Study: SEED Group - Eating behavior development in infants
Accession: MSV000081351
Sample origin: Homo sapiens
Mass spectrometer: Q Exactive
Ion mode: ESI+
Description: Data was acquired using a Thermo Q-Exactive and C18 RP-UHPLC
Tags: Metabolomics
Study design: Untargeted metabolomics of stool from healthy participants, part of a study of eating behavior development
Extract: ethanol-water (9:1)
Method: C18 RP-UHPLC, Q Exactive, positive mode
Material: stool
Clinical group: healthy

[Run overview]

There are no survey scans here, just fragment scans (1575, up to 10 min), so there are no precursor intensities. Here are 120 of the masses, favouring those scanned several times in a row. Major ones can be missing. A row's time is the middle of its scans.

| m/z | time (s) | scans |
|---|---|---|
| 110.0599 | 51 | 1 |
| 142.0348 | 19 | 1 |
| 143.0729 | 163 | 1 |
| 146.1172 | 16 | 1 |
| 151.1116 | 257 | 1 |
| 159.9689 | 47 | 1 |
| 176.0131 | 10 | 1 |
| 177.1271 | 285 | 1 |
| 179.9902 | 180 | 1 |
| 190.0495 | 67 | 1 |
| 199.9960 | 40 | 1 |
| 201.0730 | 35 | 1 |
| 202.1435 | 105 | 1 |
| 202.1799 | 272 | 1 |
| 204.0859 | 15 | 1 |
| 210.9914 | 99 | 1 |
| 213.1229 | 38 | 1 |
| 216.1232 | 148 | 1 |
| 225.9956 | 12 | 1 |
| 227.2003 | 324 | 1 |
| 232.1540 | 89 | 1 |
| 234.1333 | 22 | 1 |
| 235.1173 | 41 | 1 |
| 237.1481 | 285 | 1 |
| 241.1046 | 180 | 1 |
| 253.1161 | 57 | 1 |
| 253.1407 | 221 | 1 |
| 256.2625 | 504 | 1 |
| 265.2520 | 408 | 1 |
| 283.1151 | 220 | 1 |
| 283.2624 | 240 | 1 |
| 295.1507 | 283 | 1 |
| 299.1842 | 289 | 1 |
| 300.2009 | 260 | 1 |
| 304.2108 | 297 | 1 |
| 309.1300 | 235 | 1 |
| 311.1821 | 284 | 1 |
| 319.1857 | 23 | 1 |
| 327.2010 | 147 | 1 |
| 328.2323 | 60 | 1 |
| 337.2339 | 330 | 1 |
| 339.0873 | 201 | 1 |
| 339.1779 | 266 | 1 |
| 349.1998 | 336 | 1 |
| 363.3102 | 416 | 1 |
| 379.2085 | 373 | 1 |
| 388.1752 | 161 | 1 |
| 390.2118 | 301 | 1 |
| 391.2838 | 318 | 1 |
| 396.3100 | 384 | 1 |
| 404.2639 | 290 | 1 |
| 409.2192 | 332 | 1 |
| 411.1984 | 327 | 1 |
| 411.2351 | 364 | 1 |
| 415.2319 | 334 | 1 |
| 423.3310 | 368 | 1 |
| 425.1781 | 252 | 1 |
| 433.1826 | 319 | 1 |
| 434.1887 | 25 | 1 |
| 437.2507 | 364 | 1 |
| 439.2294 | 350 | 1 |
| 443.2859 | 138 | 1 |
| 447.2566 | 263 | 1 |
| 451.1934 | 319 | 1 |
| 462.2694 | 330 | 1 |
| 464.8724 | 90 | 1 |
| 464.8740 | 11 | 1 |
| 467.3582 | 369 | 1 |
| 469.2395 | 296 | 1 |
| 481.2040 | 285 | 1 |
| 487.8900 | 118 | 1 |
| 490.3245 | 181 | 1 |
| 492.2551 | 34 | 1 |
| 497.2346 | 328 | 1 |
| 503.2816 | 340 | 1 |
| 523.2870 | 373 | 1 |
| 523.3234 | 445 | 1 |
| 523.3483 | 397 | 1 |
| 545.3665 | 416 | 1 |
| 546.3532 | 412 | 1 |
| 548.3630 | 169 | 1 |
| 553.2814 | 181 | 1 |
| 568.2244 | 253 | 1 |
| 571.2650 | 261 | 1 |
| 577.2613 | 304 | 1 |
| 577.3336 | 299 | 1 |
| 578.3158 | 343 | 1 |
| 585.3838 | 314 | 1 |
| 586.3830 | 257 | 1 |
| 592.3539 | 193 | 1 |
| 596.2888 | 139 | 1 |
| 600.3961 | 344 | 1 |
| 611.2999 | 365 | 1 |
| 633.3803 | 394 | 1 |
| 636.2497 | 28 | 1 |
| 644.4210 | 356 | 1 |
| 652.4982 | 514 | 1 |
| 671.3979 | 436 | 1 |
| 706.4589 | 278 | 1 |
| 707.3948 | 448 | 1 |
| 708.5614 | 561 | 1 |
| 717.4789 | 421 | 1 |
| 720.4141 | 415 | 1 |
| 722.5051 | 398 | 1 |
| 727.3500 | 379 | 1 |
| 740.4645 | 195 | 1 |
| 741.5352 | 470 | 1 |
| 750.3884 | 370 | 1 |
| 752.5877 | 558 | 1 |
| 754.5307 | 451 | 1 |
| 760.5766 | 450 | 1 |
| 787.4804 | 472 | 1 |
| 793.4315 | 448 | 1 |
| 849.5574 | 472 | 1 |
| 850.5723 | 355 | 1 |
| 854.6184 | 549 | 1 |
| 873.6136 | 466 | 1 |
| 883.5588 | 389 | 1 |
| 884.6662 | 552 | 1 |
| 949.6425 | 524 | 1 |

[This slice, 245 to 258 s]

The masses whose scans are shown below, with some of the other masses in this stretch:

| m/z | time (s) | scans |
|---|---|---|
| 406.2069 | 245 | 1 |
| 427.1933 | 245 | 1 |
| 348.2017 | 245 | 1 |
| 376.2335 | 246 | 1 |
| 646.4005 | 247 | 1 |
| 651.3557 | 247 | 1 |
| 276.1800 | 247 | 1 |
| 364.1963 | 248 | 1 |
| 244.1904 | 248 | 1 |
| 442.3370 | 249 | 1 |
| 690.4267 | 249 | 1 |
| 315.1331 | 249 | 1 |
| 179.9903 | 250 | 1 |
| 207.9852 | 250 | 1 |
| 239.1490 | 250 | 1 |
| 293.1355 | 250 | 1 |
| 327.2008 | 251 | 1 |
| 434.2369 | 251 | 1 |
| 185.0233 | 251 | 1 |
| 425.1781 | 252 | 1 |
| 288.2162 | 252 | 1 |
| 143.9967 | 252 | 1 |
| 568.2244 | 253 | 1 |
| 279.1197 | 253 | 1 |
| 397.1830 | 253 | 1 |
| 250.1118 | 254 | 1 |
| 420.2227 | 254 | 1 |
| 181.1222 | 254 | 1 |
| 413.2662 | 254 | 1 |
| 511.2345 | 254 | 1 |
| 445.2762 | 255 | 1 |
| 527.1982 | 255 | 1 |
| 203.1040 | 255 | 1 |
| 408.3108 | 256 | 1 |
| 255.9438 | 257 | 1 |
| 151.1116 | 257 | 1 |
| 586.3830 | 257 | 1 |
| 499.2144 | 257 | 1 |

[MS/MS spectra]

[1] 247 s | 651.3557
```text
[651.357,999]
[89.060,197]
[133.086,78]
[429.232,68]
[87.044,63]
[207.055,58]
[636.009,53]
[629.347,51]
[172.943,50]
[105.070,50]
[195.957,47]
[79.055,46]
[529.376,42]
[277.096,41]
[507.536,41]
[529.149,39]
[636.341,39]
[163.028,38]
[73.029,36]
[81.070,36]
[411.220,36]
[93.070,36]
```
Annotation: Composition C29H56NaO14+; not identified further. Another ion of the same compound would help confirm this.

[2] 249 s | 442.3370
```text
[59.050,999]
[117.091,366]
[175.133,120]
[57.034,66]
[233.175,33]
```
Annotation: [M+NH4]+ of C21H44O8, probably PPG (7), CC(O)COC(C)COC(C)COC(C)COC(C)COC(C)COC(C)CO. (p = 0.86). Class: Organooxygen compounds.
Peaks: 57.034: C3H5O+; 59.050: C3H7O+; 117.091: C6H13O2+; 175.133: C9H19O3+
Chance of each structure for C21H44O8 [M+NH4]+: PPG (7), CC(O)COC(C)COC(C)COC(C)COC(C)COC(C)COC(C)CO, p=86%; CC(O)COCC(C)OCC(C)OCC(C)OCC(C)OCC(C)OCC(C)O, p=3%; something else, p=11%

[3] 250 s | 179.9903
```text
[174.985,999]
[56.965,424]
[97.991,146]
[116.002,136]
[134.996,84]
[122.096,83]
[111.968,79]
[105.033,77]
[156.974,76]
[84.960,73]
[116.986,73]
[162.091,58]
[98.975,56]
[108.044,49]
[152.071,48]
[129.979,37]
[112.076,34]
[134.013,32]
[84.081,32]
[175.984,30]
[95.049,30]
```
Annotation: Likely calcium adduct ion: CaC5H6N3S+. (p = 0.62)

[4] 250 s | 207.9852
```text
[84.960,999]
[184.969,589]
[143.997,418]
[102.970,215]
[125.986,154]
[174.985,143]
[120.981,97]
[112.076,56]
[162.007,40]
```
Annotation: Reads as inorganic or metal-containing ion. (p = 0.80)

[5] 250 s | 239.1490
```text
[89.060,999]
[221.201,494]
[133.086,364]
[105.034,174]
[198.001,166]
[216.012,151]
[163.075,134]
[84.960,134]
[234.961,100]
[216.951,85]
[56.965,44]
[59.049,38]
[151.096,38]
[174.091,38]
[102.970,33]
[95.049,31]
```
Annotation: [M+H]+ of C10H22O6; a weak lead is pentaethylene glycol, OCCOCCOCCOCCOCCO or something close to it. (p = 0.58).
Peaks: 89.060: C4H9O2+; 105.034: C7H5O+
Chance of each structure for C10H22O6 [M+H]+: pentaethylene glycol, OCCOCCOCCOCCOCCO, p=43%; something else, p=57%

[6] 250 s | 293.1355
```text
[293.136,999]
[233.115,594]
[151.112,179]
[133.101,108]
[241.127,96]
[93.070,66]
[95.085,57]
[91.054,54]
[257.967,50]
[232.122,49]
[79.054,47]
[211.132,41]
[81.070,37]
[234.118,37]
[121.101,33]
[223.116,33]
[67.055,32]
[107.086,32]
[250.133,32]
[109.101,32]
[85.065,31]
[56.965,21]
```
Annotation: Likely formula C14H22O5 ([M+Na]+, ion C14H22NaO5+). (p = 0.96).
Peaks: 67.055: C5H7+; 79.054: C6H7+; 81.070: C6H9+; 85.065: C5H9O+; 91.054: C7H7+; 93.070: C7H9+; 95.085: C7H11+; 107.086: C8H11+; 109.101: C8H13+; 121.101: C9H13+; 151.112: C10H15O+; 211.132: C12H19O3+; 233.115: C12H18NaO3+; 293.136: C14H22NaO5+ (precursor)

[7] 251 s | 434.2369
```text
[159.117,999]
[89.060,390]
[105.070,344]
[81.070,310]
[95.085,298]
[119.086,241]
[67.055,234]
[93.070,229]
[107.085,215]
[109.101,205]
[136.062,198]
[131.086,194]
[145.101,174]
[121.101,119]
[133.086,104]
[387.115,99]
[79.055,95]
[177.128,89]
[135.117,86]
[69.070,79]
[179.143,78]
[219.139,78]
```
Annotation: Ion formula probably C20H36NO9+. This spectrum alone may not be enough to confirm it. (p = 0.57).
Peaks: 67.055: C5H7+; 69.070: C5H9+; 79.055: C6H7+; 81.070: C6H9+; 89.060: C4H9O2+; 93.070: C7H9+; 95.085: C7H11+; 105.070: C8H9+; 107.085: C8H11+; 109.101: C8H13+; 119.086: C9H11+; 121.101: C9H13+; 131.086: C10H11+; 135.117: C10H15+; 145.101: C11H13+; 159.117: C12H15+; 177.128: C12H17O+; 179.143: C12H19O+; 219.139: C14H19O2+

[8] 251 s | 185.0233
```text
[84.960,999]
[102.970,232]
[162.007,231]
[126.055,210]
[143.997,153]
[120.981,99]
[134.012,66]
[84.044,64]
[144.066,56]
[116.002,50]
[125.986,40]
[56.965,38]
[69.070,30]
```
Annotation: Likely calcium adduct ion: CaC5H9N2O3+. (p = 0.68)

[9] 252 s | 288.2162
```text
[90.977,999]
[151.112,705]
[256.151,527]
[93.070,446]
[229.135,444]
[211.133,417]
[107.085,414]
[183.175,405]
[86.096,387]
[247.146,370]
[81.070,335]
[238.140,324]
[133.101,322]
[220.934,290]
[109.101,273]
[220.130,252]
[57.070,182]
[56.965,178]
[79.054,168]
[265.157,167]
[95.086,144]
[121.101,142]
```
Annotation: Ion formula probably C15H30NO4+. (p = 0.61).
Peaks: 57.070: C4H9+; 79.054: C6H7+; 81.070: C6H9+; 93.070: C7H9+; 95.086: C7H11+; 107.085: C8H11+; 109.101: C8H13+; 121.101: C9H13+; 151.112: C10H15O+; 183.175: C12H23O+; 211.133: C12H19O3+

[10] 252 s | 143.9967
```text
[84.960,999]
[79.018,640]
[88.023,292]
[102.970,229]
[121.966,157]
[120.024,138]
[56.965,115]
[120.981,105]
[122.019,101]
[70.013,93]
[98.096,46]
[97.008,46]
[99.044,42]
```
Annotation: Reads as inorganic or metal-containing ion. A better scan would help confirm this. (p = 0.78)

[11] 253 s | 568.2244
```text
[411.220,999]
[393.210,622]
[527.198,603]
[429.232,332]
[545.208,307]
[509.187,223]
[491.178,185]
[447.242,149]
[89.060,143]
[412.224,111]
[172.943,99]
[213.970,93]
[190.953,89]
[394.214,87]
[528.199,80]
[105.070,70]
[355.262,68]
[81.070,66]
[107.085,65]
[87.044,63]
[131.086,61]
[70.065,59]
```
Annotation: Fragments with one fitting formula: 131.086 C10H11+, 107.085 C8H11+, 105.070 C8H9+, 89.060 C4H9O2+, 87.044 C4H7O2+, 81.070 C6H9+, 70.065 C4H8N+.

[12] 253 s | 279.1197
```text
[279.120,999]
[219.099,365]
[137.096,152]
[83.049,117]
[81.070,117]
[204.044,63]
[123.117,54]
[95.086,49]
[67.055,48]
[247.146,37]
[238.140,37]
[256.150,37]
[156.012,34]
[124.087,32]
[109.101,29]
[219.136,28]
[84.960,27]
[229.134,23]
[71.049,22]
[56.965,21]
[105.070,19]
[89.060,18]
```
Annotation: Ion formula probably C13H20NaO5+. (p = 0.59).
Peaks: 67.055: C5H7+; 71.049: C4H7O+; 81.070: C6H9+; 83.049: C5H7O+; 89.060: C4H9O2+; 95.086: C7H11+; 105.070: C8H9+; 109.101: C8H13+; 123.117: C9H15+; 137.096: C9H13O+; 219.099: C11H16NaO3+; 279.120: C13H20NaO5+ (precursor)

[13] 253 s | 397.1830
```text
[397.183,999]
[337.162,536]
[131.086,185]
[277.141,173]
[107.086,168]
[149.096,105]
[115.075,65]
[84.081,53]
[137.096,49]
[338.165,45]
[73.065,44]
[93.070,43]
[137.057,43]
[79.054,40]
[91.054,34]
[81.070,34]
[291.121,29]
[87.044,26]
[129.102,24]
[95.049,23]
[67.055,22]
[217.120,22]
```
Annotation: Likely formula C18H30O8 ([M+Na]+, ion C18H30NaO8+). (p = 0.97).
Peaks: 67.055: C5H7+; 73.065: C4H9O+; 79.054: C6H7+; 81.070: C6H9+; 87.044: C4H7O2+; 91.054: C7H7+; 93.070: C7H9+; 95.049: C6H7O+; 107.086: C8H11+; 115.075: C6H11O2+; 131.086: C10H11+; 137.057: C6H10NaO2+; 137.096: C9H13O+; 149.096: C10H13O+; 217.120: C12H18NaO2+; 277.141: C14H22NaO4+; 291.121: C14H20NaO5+; 337.162: C16H26NaO6+; 397.183: C18H30NaO8+ (precursor)

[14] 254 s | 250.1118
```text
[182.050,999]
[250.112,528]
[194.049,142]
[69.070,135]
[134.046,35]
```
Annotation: [M+H]+ of C11H15N5S; best candidate, uncertain: N-(3-methylbut-2-enyl)-2-methylsulfanyl-7H-purin-6-amine, CSc1nc(NCC=C(C)C)c2[nH]cnc2n1. (p = 0.62).
Peaks: 69.070: C5H9+; 182.050: C6H8N5S+; 194.049: C7H8N5S+; 250.112: C11H16N5S+ (precursor)
Chance of each structure for C11H15N5S [M+H]+: N-(3-methylbut-2-enyl)-2-methylsulfanyl-7H-purin-6-amine, CSc1nc(NCC=C(C)C)c2[nH]cnc2n1, p=62%; something else, p=38%

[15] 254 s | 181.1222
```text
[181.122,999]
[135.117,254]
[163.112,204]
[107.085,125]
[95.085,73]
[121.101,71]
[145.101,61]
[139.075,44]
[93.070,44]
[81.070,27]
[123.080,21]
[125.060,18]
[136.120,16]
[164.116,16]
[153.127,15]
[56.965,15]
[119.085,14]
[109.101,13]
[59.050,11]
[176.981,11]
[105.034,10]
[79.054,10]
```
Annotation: Putatively Dihydroactinidiolide (C11H16O2, [M+H]+): CC1(C)CCCC2(C)OC(=O)C=C12. Class: Organoheterocyclic compounds / Benzofurans.
Peaks: 59.050: C3H7O+; 79.054: C6H7+; 81.070: C6H9+; 93.070: C7H9+; 95.085: C7H11+; 107.085: C8H11+; 109.101: C8H13+; 119.085: C9H11+; 121.101: C9H13+; 123.080: C8H11O+; 125.060: C7H9O2+; 135.117: C10H15+; 139.075: C8H11O2+; 145.101: C11H13+; 153.127: C10H17O+; 163.112: C11H15O+; 181.122: C11H17O2+ (precursor)

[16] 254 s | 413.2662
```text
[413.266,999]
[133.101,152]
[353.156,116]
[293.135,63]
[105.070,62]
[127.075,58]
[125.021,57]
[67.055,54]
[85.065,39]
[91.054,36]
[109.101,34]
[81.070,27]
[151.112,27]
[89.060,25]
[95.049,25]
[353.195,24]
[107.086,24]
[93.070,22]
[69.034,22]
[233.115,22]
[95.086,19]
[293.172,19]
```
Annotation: Fragments with one fitting formula: 151.112 C10H15O+, 127.075 C7H11O2+, 109.101 C8H13+, 107.086 C8H11+, 105.070 C8H9+, 95.086 C7H11+, 95.049 C6H7O+, 93.070 C7H9+, 91.054 C7H7+, 89.060 C4H9O2+, 85.065 C5H9O+, 81.070 C6H9+, 69.034 C4H5O+, 67.055 C5H7+. Commonly read as 91.054 (benzyl or tropylium), 89.060 (polyethylene glycol unit), though other structures fit.

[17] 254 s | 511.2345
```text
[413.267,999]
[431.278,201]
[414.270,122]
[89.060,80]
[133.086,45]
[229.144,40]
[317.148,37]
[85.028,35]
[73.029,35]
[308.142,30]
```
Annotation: Likely formula C24H40O8S ([M+Na]+, ion C24H40NaO8S+). (p = 0.97). Class: Steroids and steroid derivatives.
Peaks: 89.060: C4H9O2+; 229.144: C12H21O4+; 413.267: C24H38NaO4+; 431.278: C24H40NaO5+

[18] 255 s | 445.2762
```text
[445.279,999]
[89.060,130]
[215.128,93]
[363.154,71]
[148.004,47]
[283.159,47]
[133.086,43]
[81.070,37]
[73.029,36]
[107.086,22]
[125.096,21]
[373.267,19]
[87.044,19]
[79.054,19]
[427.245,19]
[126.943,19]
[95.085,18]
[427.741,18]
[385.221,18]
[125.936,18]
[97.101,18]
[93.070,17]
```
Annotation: Likely formula C21H42O8 ([M+Na]+, ion C21H42NaO8+). (p = 0.88). Class: Organooxygen compounds. Another ion of the same compound would help confirm this.
Peaks: 73.029: C3H5O2+; 79.054: C6H7+; 81.070: C6H9+; 87.044: C4H7O2+; 89.060: C4H9O2+; 93.070: C7H9+; 95.085: C7H11+; 97.101: C7H13+; 107.086: C8H11+; 125.096: C8H13O+; 215.128: C11H19O4+; 445.279: C21H42NaO8+ (precursor)

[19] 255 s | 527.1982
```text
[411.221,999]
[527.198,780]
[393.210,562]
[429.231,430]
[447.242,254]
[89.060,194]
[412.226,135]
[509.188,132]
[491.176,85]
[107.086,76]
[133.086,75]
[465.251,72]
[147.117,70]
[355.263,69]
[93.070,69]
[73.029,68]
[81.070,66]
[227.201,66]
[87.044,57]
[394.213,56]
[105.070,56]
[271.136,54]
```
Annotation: Losses from the precursor: H2O to 509.188, SO3 to 447.242. Fragments with one fitting formula: 147.117 C11H15+, 107.086 C8H11+, 105.070 C8H9+, 93.070 C7H9+, 89.060 C4H9O2+, 87.044 C4H7O2+, 81.070 C6H9+, 73.029 C3H5O2+. Commonly read as 89.060 (polyethylene glycol unit), though other structures fit.

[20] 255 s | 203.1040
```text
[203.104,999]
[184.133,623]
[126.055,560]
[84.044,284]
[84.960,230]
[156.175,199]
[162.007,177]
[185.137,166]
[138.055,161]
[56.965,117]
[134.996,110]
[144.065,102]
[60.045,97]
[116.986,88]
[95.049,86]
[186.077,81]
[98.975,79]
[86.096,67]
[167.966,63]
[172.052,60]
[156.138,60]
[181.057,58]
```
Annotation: Appears at about the same time as scan 15, and together they fit one molecule, C11H16O2, as [M+H]+ there and [M+Na]+ here. Going by this scan only: Losses from the precursor: NH3 to 186.077. Fragments with one fitting formula: 144.065 C6H10NO3+, 126.055 C6H8NO2+, 95.049 C6H7O+, 86.096 C5H12N+, 84.044 C4H6NO+, 60.045 C2H6NO+. Commonly read as 84.044 (glutamate or glutamine fragment), though other structures fit.

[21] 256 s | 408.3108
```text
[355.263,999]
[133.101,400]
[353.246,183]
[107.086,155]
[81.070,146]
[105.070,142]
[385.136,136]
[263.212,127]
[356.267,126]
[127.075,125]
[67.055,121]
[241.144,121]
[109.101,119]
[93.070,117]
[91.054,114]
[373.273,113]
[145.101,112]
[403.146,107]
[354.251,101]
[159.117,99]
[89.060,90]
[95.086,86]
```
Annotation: Likely formula C24H38O4 ([M+NH4]+, ion C24H42NO4+). (p = 1.00).
Peaks: 67.055: C5H7+; 81.070: C6H9+; 91.054: C7H7+; 93.070: C7H9+; 95.086: C7H11+; 105.070: C8H9+; 107.086: C8H11+; 109.101: C8H13+; 127.075: C7H11O2+; 145.101: C11H13+; 159.117: C12H15+; 241.144: C13H21O4+; 355.263: C24H35O2+; 373.273: C24H37O3+
Chance of each structure for C24H38O4 [M+NH4]+: Apocholic acid, CC(CCC(=O)O)C1CCC2=C3CCC4CC(O)CCC4(C)C3CC(O)C21C, p=44%; CC(CCC(=O)O)C1CCC2C3C(O)CC4=CCCCC4(C)C3CC(O)C12C, p=6%; something else, p=50%

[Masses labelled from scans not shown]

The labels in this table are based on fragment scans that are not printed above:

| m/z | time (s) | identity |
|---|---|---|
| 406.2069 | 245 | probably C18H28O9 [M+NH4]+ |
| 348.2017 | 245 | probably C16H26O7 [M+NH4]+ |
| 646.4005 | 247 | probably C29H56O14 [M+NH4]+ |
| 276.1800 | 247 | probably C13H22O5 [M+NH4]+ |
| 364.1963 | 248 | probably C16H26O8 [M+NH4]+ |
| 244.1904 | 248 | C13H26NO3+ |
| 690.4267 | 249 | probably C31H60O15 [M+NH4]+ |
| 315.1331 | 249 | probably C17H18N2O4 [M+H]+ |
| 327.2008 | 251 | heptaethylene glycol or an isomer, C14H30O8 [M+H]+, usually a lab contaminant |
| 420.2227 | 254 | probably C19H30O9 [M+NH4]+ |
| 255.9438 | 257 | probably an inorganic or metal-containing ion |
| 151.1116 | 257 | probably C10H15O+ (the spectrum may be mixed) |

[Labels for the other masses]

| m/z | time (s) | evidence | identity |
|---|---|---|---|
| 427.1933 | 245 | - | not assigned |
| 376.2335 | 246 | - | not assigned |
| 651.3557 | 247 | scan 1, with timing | probably [M+Na]+ of the molecule that gives 646.4005 (C29H56O14) |
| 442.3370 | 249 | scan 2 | likely PPG (7), C21H44O8 [M+NH4]+, usually a lab contaminant |
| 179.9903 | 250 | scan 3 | probably a calcium adduct ion |
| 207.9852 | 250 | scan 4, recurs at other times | probably an inorganic or metal-containing ion (perhaps background, or a peak's tail) |
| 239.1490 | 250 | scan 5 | tentatively pentaethylene glycol or an isomer, C10H22O6 [M+H]+, usually a lab contaminant |
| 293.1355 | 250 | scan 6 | probably C14H22O5 [M+Na]+ |
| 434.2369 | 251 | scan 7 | tentatively C20H36NO9+ |
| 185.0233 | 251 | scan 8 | probably a calcium adduct ion |
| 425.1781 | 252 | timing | probably [M+Na]+ of the molecule that gives 420.2227 (C19H30O9) |
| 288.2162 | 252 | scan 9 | tentatively C15H30NO4+ |
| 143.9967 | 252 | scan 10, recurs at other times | probably an inorganic or metal-containing ion (perhaps background, or a peak's tail) |
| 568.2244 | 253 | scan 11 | not assigned |
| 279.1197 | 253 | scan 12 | tentatively C13H20NaO5+ |
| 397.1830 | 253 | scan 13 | probably C18H30O8 [M+Na]+ |
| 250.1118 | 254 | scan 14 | tentatively N-(3-methylbut-2-enyl)-2-methylsulfanyl-7H-purin-6-amine, C11H15N5S [M+H]+ |
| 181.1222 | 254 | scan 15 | putatively Dihydroactinidiolide, C11H16O2 [M+H]+ |
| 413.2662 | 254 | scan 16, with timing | probably [M+Na]+ of the molecule that gives 408.3108 (C24H38O4) |
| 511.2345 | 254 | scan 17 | probably C24H40O8S [M+Na]+ |
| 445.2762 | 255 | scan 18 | probably C21H42O8 [M+Na]+ |
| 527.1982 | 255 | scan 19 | not assigned |
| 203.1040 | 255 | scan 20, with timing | probably [M+Na]+ of the molecule that gives 181.1222 (putatively Dihydroactinidiolide) |
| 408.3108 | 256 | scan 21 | probably C24H38O4 [M+NH4]+ |
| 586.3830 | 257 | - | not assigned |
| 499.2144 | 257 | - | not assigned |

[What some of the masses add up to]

- At 247 s, 2 masses probably come from one molecule, C29H56O14: 646.4005 [M+NH4]+ and 651.3557 [M+Na]+.
- At 254 s, 2 masses probably come from one molecule, C19H30O9: 420.2227 [M+NH4]+ and 425.1781 [M+Na]+.
- At 254 s, 2 masses probably come from one molecule, putatively Dihydroactinidiolide (C11H16O2): 181.1222 [M+H]+ and 203.1040 [M+Na]+.
- At 256 s, 2 masses probably come from one molecule, C24H38O4: 408.3108 [M+NH4]+ and 413.2662 [M+Na]+.